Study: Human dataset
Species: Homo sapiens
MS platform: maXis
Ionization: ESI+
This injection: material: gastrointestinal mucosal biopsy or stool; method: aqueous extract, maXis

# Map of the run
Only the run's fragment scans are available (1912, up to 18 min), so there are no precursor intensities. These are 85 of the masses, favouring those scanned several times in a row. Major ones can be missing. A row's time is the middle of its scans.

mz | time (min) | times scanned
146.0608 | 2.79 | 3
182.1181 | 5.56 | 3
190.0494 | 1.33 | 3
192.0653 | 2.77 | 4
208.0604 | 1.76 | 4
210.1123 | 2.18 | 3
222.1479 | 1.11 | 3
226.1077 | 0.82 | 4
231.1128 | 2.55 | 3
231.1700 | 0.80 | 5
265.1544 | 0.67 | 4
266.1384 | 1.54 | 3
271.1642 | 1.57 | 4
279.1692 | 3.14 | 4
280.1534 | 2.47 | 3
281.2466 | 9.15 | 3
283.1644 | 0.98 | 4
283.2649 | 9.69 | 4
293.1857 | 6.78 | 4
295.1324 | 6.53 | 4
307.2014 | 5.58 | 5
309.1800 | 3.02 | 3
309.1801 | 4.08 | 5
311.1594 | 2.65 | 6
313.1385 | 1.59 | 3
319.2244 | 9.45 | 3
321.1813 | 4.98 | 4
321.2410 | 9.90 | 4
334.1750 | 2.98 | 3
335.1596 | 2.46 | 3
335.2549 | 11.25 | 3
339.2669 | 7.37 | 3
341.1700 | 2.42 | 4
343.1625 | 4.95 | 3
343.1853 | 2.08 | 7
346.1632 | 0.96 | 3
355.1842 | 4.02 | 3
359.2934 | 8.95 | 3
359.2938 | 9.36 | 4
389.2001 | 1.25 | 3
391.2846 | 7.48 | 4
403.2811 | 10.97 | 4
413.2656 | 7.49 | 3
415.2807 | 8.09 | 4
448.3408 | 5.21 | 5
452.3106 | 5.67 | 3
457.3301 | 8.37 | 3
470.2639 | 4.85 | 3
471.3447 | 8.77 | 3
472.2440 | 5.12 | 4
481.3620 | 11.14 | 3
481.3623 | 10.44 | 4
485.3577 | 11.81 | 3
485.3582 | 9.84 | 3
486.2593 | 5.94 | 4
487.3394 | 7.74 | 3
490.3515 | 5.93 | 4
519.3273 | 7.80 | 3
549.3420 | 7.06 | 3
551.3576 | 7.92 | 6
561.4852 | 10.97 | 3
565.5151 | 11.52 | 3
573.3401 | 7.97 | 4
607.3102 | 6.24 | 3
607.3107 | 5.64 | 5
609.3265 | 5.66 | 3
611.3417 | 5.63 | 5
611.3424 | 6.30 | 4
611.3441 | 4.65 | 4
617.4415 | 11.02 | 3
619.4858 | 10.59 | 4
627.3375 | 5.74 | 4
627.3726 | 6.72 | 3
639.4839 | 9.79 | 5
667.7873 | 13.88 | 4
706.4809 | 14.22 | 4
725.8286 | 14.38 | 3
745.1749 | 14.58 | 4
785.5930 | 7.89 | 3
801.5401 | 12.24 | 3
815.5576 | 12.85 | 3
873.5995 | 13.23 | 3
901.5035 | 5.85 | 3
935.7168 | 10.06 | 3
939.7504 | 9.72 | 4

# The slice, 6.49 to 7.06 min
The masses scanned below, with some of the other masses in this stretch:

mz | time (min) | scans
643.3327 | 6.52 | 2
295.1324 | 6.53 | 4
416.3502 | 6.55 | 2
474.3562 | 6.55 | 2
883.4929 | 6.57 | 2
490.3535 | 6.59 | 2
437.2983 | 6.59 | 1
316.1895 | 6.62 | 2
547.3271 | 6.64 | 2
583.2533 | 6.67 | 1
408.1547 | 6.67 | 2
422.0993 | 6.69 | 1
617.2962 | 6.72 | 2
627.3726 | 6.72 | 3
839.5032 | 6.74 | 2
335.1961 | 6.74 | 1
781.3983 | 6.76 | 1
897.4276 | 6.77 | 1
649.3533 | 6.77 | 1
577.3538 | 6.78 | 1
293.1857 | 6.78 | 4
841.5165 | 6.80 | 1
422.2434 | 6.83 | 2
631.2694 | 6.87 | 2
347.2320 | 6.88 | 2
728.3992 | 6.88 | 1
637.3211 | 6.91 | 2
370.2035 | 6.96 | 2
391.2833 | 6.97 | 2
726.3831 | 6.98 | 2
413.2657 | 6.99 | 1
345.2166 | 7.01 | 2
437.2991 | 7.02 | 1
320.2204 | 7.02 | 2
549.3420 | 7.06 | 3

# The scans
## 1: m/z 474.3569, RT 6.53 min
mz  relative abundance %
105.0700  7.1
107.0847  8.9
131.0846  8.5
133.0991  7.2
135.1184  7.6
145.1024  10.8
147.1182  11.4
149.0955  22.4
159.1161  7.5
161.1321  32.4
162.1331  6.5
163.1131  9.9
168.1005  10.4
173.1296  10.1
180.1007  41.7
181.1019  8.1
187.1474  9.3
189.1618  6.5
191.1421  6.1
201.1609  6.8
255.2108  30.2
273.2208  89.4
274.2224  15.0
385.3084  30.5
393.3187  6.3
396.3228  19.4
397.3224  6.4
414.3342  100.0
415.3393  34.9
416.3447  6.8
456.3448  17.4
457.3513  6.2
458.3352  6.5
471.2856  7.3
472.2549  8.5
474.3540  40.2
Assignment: Ion formula C29H48NO4+; adduct and structure open. (p = 0.99).
Peak formulas, by exact mass:
105.0700 C8H9+
107.0847 C8H11+
131.0846 C10H11+
149.0955 C10H13O+
159.1161 C12H15+
161.1321 C12H17+
187.1474 C14H19+
191.1421 C13H19O+
255.2108 C19H27+
273.2208 C19H29O+
385.3084 C26H41O2+ (C3H7NO2 lost)
414.3342 C27H44NO2+ (C2H4O2 lost)
456.3448 C29H46NO3+ (H2O lost)
474.3540 precursor

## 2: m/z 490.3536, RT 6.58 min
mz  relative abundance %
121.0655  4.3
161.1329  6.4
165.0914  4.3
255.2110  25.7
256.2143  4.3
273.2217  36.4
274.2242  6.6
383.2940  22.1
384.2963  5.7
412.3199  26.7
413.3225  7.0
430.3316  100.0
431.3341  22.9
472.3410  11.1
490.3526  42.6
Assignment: Ion C29H48NO5+, likely [M+H]+ of C29H47NO5; structure open. (p = 0.94).
Peak formulas, by exact mass:
121.0655 C8H9O+
161.1329 C12H17+
165.0914 C10H13O2+
255.2110 C19H27+
273.2217 C19H29O+
383.2940 C26H39O2+
412.3199 C27H42NO2+ (C2H6O3 lost)
430.3316 C27H44NO3+ (C2H4O2 lost)
472.3410 C29H46NO4+ (H2O lost)
490.3526 precursor
Candidates for C29H47NO5 [M+H]+, with the chance of each:
CC(=O)OC1CC(CO)CNC12OC1CC3C4CCC5CC(O)CCC5(C)C4CCC3(C)C1C2C (in silico) (0.15)
CC(=O)OC1CCC2(C)C(CCC3C2CCC2(C)C3CC3OC4(NCC(CO)CC4O)C(C)C32)C1 (in silico) (0.03)
not listed (0.82)

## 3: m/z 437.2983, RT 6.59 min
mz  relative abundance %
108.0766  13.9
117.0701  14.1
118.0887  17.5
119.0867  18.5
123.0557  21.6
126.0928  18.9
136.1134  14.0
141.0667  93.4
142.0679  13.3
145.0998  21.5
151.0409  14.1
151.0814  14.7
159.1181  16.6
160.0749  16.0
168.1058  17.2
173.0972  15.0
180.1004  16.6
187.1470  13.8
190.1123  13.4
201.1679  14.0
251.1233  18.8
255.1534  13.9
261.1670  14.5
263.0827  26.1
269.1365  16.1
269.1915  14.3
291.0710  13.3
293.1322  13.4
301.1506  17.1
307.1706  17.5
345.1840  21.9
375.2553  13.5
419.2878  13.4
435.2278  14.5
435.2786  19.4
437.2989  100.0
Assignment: Precursor loses H2O to 419.2878. By mass alone: 117.0701 C9H9+.

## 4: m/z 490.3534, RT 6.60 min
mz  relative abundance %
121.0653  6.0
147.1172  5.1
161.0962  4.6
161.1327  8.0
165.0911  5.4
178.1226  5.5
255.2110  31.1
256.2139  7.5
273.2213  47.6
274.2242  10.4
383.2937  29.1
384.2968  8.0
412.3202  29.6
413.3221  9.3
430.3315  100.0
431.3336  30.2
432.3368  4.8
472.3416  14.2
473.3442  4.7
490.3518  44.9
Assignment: Ion C29H48NO5+, likely [M+H]+ of C29H47NO5; structure open. (p = 0.94).
Peak formulas, by exact mass:
121.0653 C8H9O+
147.1172 C11H15+
161.0962 C11H13O+
161.1327 C12H17+
165.0911 C10H13O2+
178.1226 C11H16NO+
255.2110 C19H27+
273.2213 C19H29O+
383.2937 C26H39O2+
412.3202 C27H42NO2+ (C2H6O3 lost)
430.3315 C27H44NO3+ (C2H4O2 lost)
472.3416 C29H46NO4+ (H2O lost)
490.3518 precursor
Candidates for C29H47NO5 [M+H]+, with the chance of each:
CC(=O)OC1CC(CO)CNC12OC1CC3C4CCC5CC(O)CCC5(C)C4CCC3(C)C1C2C (in silico) (0.15)
CC(=O)OC1CCC2(C)C(CCC3C2CCC2(C)C3CC3OC4(NCC(CO)CC4O)C(C)C32)C1 (in silico) (0.03)
not listed (0.82)

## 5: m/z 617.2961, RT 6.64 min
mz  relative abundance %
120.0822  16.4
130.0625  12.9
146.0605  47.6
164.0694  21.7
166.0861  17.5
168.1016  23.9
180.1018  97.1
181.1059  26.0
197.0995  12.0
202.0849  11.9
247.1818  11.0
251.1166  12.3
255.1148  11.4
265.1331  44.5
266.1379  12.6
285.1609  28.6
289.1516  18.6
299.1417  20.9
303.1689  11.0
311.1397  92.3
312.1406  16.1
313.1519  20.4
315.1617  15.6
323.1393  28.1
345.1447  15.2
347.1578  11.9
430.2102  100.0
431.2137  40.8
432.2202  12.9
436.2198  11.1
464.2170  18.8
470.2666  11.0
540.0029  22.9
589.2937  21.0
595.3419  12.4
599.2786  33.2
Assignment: Ion C34H41N4O7+, likely [M+H]+ of C34H40N4O7; structure open. (p = 0.91).
Peak formulas, by exact mass:
146.0605 C9H8NO+
164.0694 C7H8N4O+•
166.0861 C9H12NO2+
168.1016 C9H14NO2+
180.1018 C10H14NO2+
202.0849 C10H10N4O+•
247.1818 C15H23N2O+
251.1166 C16H15N2O+
265.1331 C17H17N2O+
285.1609 C17H21N2O2+
289.1516 C11H21N4O5+
303.1689 C17H23N2O3+
311.1397 C18H19N2O3+
323.1393 C19H19N2O3+
345.1447 C18H21N2O5+
347.1578 C13H23N4O7+
432.2202 C30H28N2O+•
436.2198 C22H32N2O7+•
464.2170 C26H30N3O5+
Candidates for C34H40N4O7 [M+H]+, with the chance of each:
C=CC1=C(C)C(Cc2[nH]c(C3c4[nH]c(Cc5[nH]c(C=O)c(C)c5CC)c(C)c4C(O)C3C(=O)O)c(CCC(=O)O)c2C)NC1=O (in silico) (0.11)
not listed (0.89)

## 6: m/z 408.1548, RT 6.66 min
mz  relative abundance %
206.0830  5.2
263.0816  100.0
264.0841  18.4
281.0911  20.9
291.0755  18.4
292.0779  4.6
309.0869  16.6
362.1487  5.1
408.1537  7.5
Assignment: Ion C22H22N3O5+, likely [M+H]+ of C22H21N3O5; structure open. (p = 0.92).
Peak formulas, by exact mass:
263.0816 C16H11N2O2+
281.0911 C16H13N2O3+
291.0755 C17H11N2O3+
309.0869 C17H13N2O4+ (C5H9NO lost)
362.1487 C21H20N3O3+ (CH2O2 lost)
408.1537 precursor
Candidates for C22H21N3O5 [M+H]+, with the chance of each:
CC(C)C(NC(=O)c1cc2c([nH]c3ccccc32)c(-c2ccc(CO)o2)n1)C(=O)O (in silico) (0.23)
not listed (0.77)

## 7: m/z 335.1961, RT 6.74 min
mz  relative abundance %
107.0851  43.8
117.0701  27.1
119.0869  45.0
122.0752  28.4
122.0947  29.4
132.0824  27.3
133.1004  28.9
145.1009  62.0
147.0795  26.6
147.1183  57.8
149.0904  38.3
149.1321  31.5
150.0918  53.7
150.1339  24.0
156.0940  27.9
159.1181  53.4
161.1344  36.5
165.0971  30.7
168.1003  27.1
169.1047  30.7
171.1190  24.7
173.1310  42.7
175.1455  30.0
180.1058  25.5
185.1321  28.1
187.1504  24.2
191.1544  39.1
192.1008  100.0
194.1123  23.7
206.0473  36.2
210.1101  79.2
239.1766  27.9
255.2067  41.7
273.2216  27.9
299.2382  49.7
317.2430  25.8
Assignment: By mass alone: 150.0918 C9H12NO+, 149.1321 C11H17+, 145.1009 C11H13+, 133.1004 C10H13+, 117.0701 C9H9+, 107.0851 C8H11+.

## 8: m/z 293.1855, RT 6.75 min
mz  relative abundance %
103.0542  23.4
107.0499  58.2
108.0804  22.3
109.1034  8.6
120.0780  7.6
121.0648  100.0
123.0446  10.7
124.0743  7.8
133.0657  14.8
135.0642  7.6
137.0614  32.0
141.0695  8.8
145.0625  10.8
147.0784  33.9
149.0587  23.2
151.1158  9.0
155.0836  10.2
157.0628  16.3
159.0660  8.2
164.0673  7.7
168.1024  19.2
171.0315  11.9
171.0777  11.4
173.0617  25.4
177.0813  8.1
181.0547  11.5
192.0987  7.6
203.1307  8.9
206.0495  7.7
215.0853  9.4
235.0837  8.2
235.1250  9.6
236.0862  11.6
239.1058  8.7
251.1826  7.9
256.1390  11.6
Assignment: Ion C16H25N2O3+, likely [M+H]+ of C16H24N2O3; structure open. (p = 0.91).
Peak formulas, by exact mass:
103.0542 C8H7+
107.0499 C7H7O+
108.0804 C7H10N+
121.0648 C8H9O+
123.0446 C7H7O2+
133.0657 C9H9O+
141.0695 C11H9+
168.1024 C9H14NO2+

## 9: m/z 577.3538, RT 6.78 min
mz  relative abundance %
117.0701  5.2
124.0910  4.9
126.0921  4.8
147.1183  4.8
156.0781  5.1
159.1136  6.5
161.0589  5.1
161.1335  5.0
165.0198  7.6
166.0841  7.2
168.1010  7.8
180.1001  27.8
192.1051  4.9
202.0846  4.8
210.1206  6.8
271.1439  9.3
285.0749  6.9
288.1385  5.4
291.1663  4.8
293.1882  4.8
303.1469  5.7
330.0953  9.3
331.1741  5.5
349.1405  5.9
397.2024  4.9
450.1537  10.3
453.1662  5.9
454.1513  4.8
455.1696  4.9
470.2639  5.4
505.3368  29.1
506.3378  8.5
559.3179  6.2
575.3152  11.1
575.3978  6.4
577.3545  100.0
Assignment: By mass alone: 126.0921 C7H12NO+, 117.0701 C9H9+.

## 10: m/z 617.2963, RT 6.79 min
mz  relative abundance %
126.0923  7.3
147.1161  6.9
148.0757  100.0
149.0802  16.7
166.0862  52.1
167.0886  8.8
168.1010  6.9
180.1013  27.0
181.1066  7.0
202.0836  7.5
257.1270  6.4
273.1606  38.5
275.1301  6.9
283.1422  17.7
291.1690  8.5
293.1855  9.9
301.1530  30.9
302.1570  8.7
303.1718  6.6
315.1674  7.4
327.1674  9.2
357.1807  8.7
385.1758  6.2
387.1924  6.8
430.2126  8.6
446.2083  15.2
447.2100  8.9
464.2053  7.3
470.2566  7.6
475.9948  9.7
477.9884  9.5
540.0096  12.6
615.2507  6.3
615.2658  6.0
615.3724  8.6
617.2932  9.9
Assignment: Ion C34H41N4O7+, likely [M+H]+ of C34H40N4O7; structure open. (p = 0.90).
Peak formulas, by exact mass:
126.0923 C7H12NO+
147.1161 C11H15+
148.0757 C9H10NO+
166.0862 C9H12NO2+
168.1010 C9H14NO2+
180.1013 C10H14NO2+
257.1270 C15H17N2O2+
273.1606 C16H21N2O2+
275.1301 C17H15N4+
283.1422 C14H21NO5+•
291.1690 C16H23N2O3+
293.1855 C16H25N2O3+
301.1530 C17H21N2O3+
303.1718 C17H23N2O3+
315.1674 C13H23N4O5+
327.1674 C14H23N4O5+
357.1807 C20H25N2O4+
385.1758 C21H25N2O5+
387.1924 C21H27N2O5+
430.2126 C26H28N3O3+
446.2083 C26H28N3O4+
447.2100 C23H31N2O7+
464.2053 C27H30NO6+
617.2932 precursor
Candidates for C34H40N4O7 [M+H]+, with the chance of each:
CCC1=C(C)C(Cc2[nH]c(C3c4[nH]c(Cc5[nH]c(C=O)c(C)c5CC)c(C)c4C(=O)C3C(=O)O)c(CCC(=O)O)c2C)NC1=O (in silico) (0.17)
not listed (0.83)

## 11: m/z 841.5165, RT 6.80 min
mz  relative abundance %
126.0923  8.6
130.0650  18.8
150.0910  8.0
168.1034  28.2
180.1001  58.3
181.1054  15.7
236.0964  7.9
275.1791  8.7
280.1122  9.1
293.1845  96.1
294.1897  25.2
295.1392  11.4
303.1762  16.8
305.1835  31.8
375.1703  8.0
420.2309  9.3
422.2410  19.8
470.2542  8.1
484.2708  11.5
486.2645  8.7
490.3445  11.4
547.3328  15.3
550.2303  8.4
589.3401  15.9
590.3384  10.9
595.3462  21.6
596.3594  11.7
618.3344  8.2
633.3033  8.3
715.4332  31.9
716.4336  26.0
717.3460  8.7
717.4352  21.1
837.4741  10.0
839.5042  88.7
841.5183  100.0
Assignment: By mass alone: 130.0650 C9H8N+, 126.0923 C7H12NO+. Possible markers: 130.0650 (indole methylene).

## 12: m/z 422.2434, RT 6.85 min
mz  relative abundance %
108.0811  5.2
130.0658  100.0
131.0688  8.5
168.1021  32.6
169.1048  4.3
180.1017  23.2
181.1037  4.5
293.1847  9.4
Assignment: Ion C25H32N3O3+, likely [M+H]+ of C25H31N3O3; structure open. (p = 0.90).
Peak formulas, by exact mass:
108.0811 C7H10N+
130.0658 C9H8N+
168.1021 C9H14NO2+
180.1017 C10H14NO2+
293.1847 C16H25N2O3+

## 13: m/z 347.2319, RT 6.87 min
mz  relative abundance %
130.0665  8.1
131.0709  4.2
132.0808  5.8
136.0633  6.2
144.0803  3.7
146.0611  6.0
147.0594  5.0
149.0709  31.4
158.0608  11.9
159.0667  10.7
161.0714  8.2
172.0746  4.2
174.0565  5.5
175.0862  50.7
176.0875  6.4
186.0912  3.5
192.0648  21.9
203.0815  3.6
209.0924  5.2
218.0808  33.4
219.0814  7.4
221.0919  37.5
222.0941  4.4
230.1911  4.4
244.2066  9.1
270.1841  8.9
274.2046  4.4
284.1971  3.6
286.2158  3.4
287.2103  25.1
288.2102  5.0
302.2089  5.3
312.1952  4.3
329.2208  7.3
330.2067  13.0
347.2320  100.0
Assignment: Ion C20H31N2O3+, likely [M+H]+ of C20H30N2O3; structure open. (p = 0.89).
Peak formulas, by exact mass:
131.0709 C6H11O3+
132.0808 C9H10N+
136.0633 C7H8N2O+•
144.0803 C10H10N+
149.0709 C8H9N2O+
158.0608 C10H8NO+
161.0714 C9H9N2O+
172.0746 C11H10NO+
175.0862 C10H11N2O+
186.0912 C12H12NO+
192.0648 C10H10NO3+
203.0815 C11H11N2O2+
209.0924 C10H13N2O3+
218.0808 C12H12NO3+
221.0919 C11H13N2O3+
230.1911 C16H24N+
244.2066 C17H26N+
270.1841 C18H24NO+ (C2H7NO2 lost)
286.2158 C19H28NO+ (CH3NO2 lost)
287.2103 C18H27N2O+ (C2H4O2 lost)
312.1952 C20H26NO2+ (H2O + NH3 lost)
329.2208 C20H29N2O2+ (H2O lost)
330.2067 C20H28NO3+ (NH3 lost)
347.2320 precursor

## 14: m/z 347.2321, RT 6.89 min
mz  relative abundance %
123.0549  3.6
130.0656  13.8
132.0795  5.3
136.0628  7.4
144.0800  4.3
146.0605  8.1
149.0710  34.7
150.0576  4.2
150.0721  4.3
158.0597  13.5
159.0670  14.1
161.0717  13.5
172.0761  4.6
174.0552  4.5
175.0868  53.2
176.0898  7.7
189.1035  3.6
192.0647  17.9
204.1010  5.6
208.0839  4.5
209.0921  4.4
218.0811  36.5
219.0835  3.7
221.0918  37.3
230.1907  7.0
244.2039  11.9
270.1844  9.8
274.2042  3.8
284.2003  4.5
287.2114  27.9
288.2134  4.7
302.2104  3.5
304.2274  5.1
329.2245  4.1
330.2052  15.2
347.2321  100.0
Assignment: Ion C20H31N2O3+, likely [M+H]+ of C20H30N2O3; structure open. (p = 0.90).
Peak formulas, by exact mass:
123.0549 C6H7N2O+
130.0656 C9H8N+
136.0628 C7H8N2O+•
144.0800 C10H10N+
146.0605 C9H8NO+
149.0710 C8H9N2O+
158.0597 C10H8NO+
159.0670 C10H9NO+•
161.0717 C9H9N2O+
172.0761 C11H10NO+
174.0552 C10H8NO2+
175.0868 C10H11N2O+
192.0647 C10H10NO3+
204.1010 C12H14NO2+
209.0921 C10H13N2O3+
218.0811 C12H12NO3+
221.0918 C11H13N2O3+
230.1907 C16H24N+
270.1844 C18H24NO+ (C2H7NO2 lost)
284.2003 C19H26NO+ (CH5NO2 lost)
287.2114 C18H27N2O+ (C2H4O2 lost)
302.2104 C19H28NO2+ (CH3NO lost)
304.2274 C19H30NO2+ (HNCO lost)
330.2052 C20H28NO3+ (NH3 lost)
347.2321 precursor

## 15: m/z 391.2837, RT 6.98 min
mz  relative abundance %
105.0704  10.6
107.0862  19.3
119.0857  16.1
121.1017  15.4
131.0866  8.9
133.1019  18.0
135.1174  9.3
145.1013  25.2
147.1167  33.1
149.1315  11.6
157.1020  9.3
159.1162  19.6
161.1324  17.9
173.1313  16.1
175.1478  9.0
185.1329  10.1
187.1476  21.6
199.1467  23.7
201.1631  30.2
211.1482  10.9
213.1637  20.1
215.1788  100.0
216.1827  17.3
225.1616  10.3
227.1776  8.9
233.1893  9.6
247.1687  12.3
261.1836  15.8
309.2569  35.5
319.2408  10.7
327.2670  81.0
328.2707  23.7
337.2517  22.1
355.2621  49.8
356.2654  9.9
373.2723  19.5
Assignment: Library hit: 12-Ketolithocholic acid; C24H38O4; [M+H]+; CC(CCC(=O)O)C1CCC2C3CCC4CC(O)CCC4(C)C3CC(=O)C12C.
Peak formulas, by exact mass:
105.0704 C8H9+
107.0862 C8H11+
119.0857 C9H11+
121.1017 C9H13+
133.1019 C10H13+
135.1174 C10H15+
145.1013 C11H13+
147.1167 C11H15+
149.1315 C11H17+
157.1020 C12H13+
159.1162 C12H15+
161.1324 C12H17+
175.1478 C13H19+
185.1329 C14H17+
187.1476 C14H19+
201.1631 C15H21+
211.1482 C16H19+
213.1637 C16H21+
215.1788 C16H23+
247.1687 C16H23O2+
261.1836 C17H25O2+
309.2569 C23H33+
319.2408 C24H31+
327.2670 C23H35O+ (CH2O2 + H2O lost)
337.2517 C24H33O+ (3 H2O lost)
355.2621 C24H35O2+ (2 H2O lost)
373.2723 C24H37O3+ (H2O lost)

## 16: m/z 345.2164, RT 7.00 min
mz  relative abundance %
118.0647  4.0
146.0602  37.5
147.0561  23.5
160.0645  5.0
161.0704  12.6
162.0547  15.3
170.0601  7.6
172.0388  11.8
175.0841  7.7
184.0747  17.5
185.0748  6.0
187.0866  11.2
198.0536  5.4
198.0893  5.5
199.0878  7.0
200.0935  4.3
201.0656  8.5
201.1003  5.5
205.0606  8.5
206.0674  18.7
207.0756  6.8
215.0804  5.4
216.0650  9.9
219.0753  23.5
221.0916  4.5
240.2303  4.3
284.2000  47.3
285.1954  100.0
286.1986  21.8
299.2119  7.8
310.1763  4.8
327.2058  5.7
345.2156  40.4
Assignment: Ion formula C20H29N2O3+; adduct and structure open. (p = 0.98).
Peak formulas, by exact mass:
118.0647 C8H8N+
146.0602 C9H8NO+
147.0561 C8H7N2O+
161.0704 C9H9N2O+
162.0547 C9H8NO2+
170.0601 C11H8NO+
172.0388 C10H6NO2+
184.0747 C12H10NO+
187.0866 C11H11N2O+
199.0878 C12H11N2O+
201.0656 C11H9N2O2+
205.0606 C10H9N2O3+
206.0674 C10H10N2O3+•
207.0756 C10H11N2O3+
215.0804 C12H11N2O2+
216.0650 C12H10NO3+
219.0753 C11H11N2O3+
221.0916 C11H13N2O3+
284.2000 C19H26NO+ (CH3NO2 lost)
285.1954 C18H25N2O+ (C2H4O2 lost)
299.2119 C19H27N2O+ (CH2O2 lost)
327.2058 C20H27N2O2+ (H2O lost)
345.2156 precursor

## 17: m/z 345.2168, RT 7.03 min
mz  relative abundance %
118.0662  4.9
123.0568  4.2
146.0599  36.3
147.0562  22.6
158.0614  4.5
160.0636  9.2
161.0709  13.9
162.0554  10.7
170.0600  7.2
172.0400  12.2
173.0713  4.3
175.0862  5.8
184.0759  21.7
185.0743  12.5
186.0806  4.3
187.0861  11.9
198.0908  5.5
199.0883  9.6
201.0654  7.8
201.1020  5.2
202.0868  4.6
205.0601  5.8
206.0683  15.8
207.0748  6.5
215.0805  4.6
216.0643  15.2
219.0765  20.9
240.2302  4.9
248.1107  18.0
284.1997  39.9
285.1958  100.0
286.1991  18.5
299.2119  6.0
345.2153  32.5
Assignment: Ion formula C20H29N2O3+; adduct and structure open. (p = 0.98).
Peak formulas, by exact mass:
146.0599 C9H8NO+
147.0562 C8H7N2O+
161.0709 C9H9N2O+
162.0554 C9H8NO2+
170.0600 C11H8NO+
172.0400 C10H6NO2+
173.0713 C10H9N2O+
175.0862 C10H11N2O+
184.0759 C12H10NO+
187.0861 C11H11N2O+
198.0908 C13H12NO+
201.0654 C11H9N2O2+
201.1020 C12H13N2O+
202.0868 C12H12NO2+
205.0601 C10H9N2O3+
206.0683 C10H10N2O3+•
215.0805 C12H11N2O2+
216.0643 C12H10NO3+
219.0765 C11H11N2O3+
284.1997 C19H26NO+ (CH3NO2 lost)
285.1958 C18H25N2O+ (C2H4O2 lost)
299.2119 C19H27N2O+ (CH2O2 lost)
345.2153 precursor

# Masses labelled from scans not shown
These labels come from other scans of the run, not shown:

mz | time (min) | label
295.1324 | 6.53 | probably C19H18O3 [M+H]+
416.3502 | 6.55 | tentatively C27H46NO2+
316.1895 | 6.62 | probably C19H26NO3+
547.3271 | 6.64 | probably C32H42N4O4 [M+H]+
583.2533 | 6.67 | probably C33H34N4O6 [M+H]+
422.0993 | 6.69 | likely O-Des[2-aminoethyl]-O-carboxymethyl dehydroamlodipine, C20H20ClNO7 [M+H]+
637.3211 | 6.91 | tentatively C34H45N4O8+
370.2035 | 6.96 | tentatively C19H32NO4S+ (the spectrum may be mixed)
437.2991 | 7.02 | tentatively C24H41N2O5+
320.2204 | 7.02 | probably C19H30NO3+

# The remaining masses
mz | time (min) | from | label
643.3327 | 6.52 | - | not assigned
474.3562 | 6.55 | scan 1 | C29H48NO4+
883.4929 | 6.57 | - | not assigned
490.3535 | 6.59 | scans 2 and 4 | probably C29H47NO5 [M+H]+
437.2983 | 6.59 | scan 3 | not assigned
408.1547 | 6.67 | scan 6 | probably C22H21N3O5 [M+H]+
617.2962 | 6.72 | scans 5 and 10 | probably C34H40N4O7 [M+H]+
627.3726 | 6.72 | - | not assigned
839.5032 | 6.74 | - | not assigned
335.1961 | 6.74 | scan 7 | not assigned
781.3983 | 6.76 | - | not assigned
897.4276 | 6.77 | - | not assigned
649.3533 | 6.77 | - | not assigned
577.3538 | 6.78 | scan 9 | not assigned
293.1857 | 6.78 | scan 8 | probably C16H24N2O3 [M+H]+
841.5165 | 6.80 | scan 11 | not assigned
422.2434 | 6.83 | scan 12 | probably C25H31N3O3 [M+H]+
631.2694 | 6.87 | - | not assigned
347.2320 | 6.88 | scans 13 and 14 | probably C20H30N2O3 [M+H]+
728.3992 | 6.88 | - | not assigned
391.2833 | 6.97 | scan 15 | putatively 12-Ketolithocholic acid, C24H38O4 [M+H]+
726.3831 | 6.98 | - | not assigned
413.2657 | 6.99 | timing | probably [M+Na]+ of the molecule that gives 391.2833 (putatively 12-Ketolithocholic acid)
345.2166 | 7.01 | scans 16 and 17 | C20H29N2O3+
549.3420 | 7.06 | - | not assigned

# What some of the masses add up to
- At 6.97 min, 2 masses probably come from one molecule, putatively 12-Ketolithocholic acid (C24H38O4): 391.2833 [M+H]+ and 413.2657 [M+Na]+.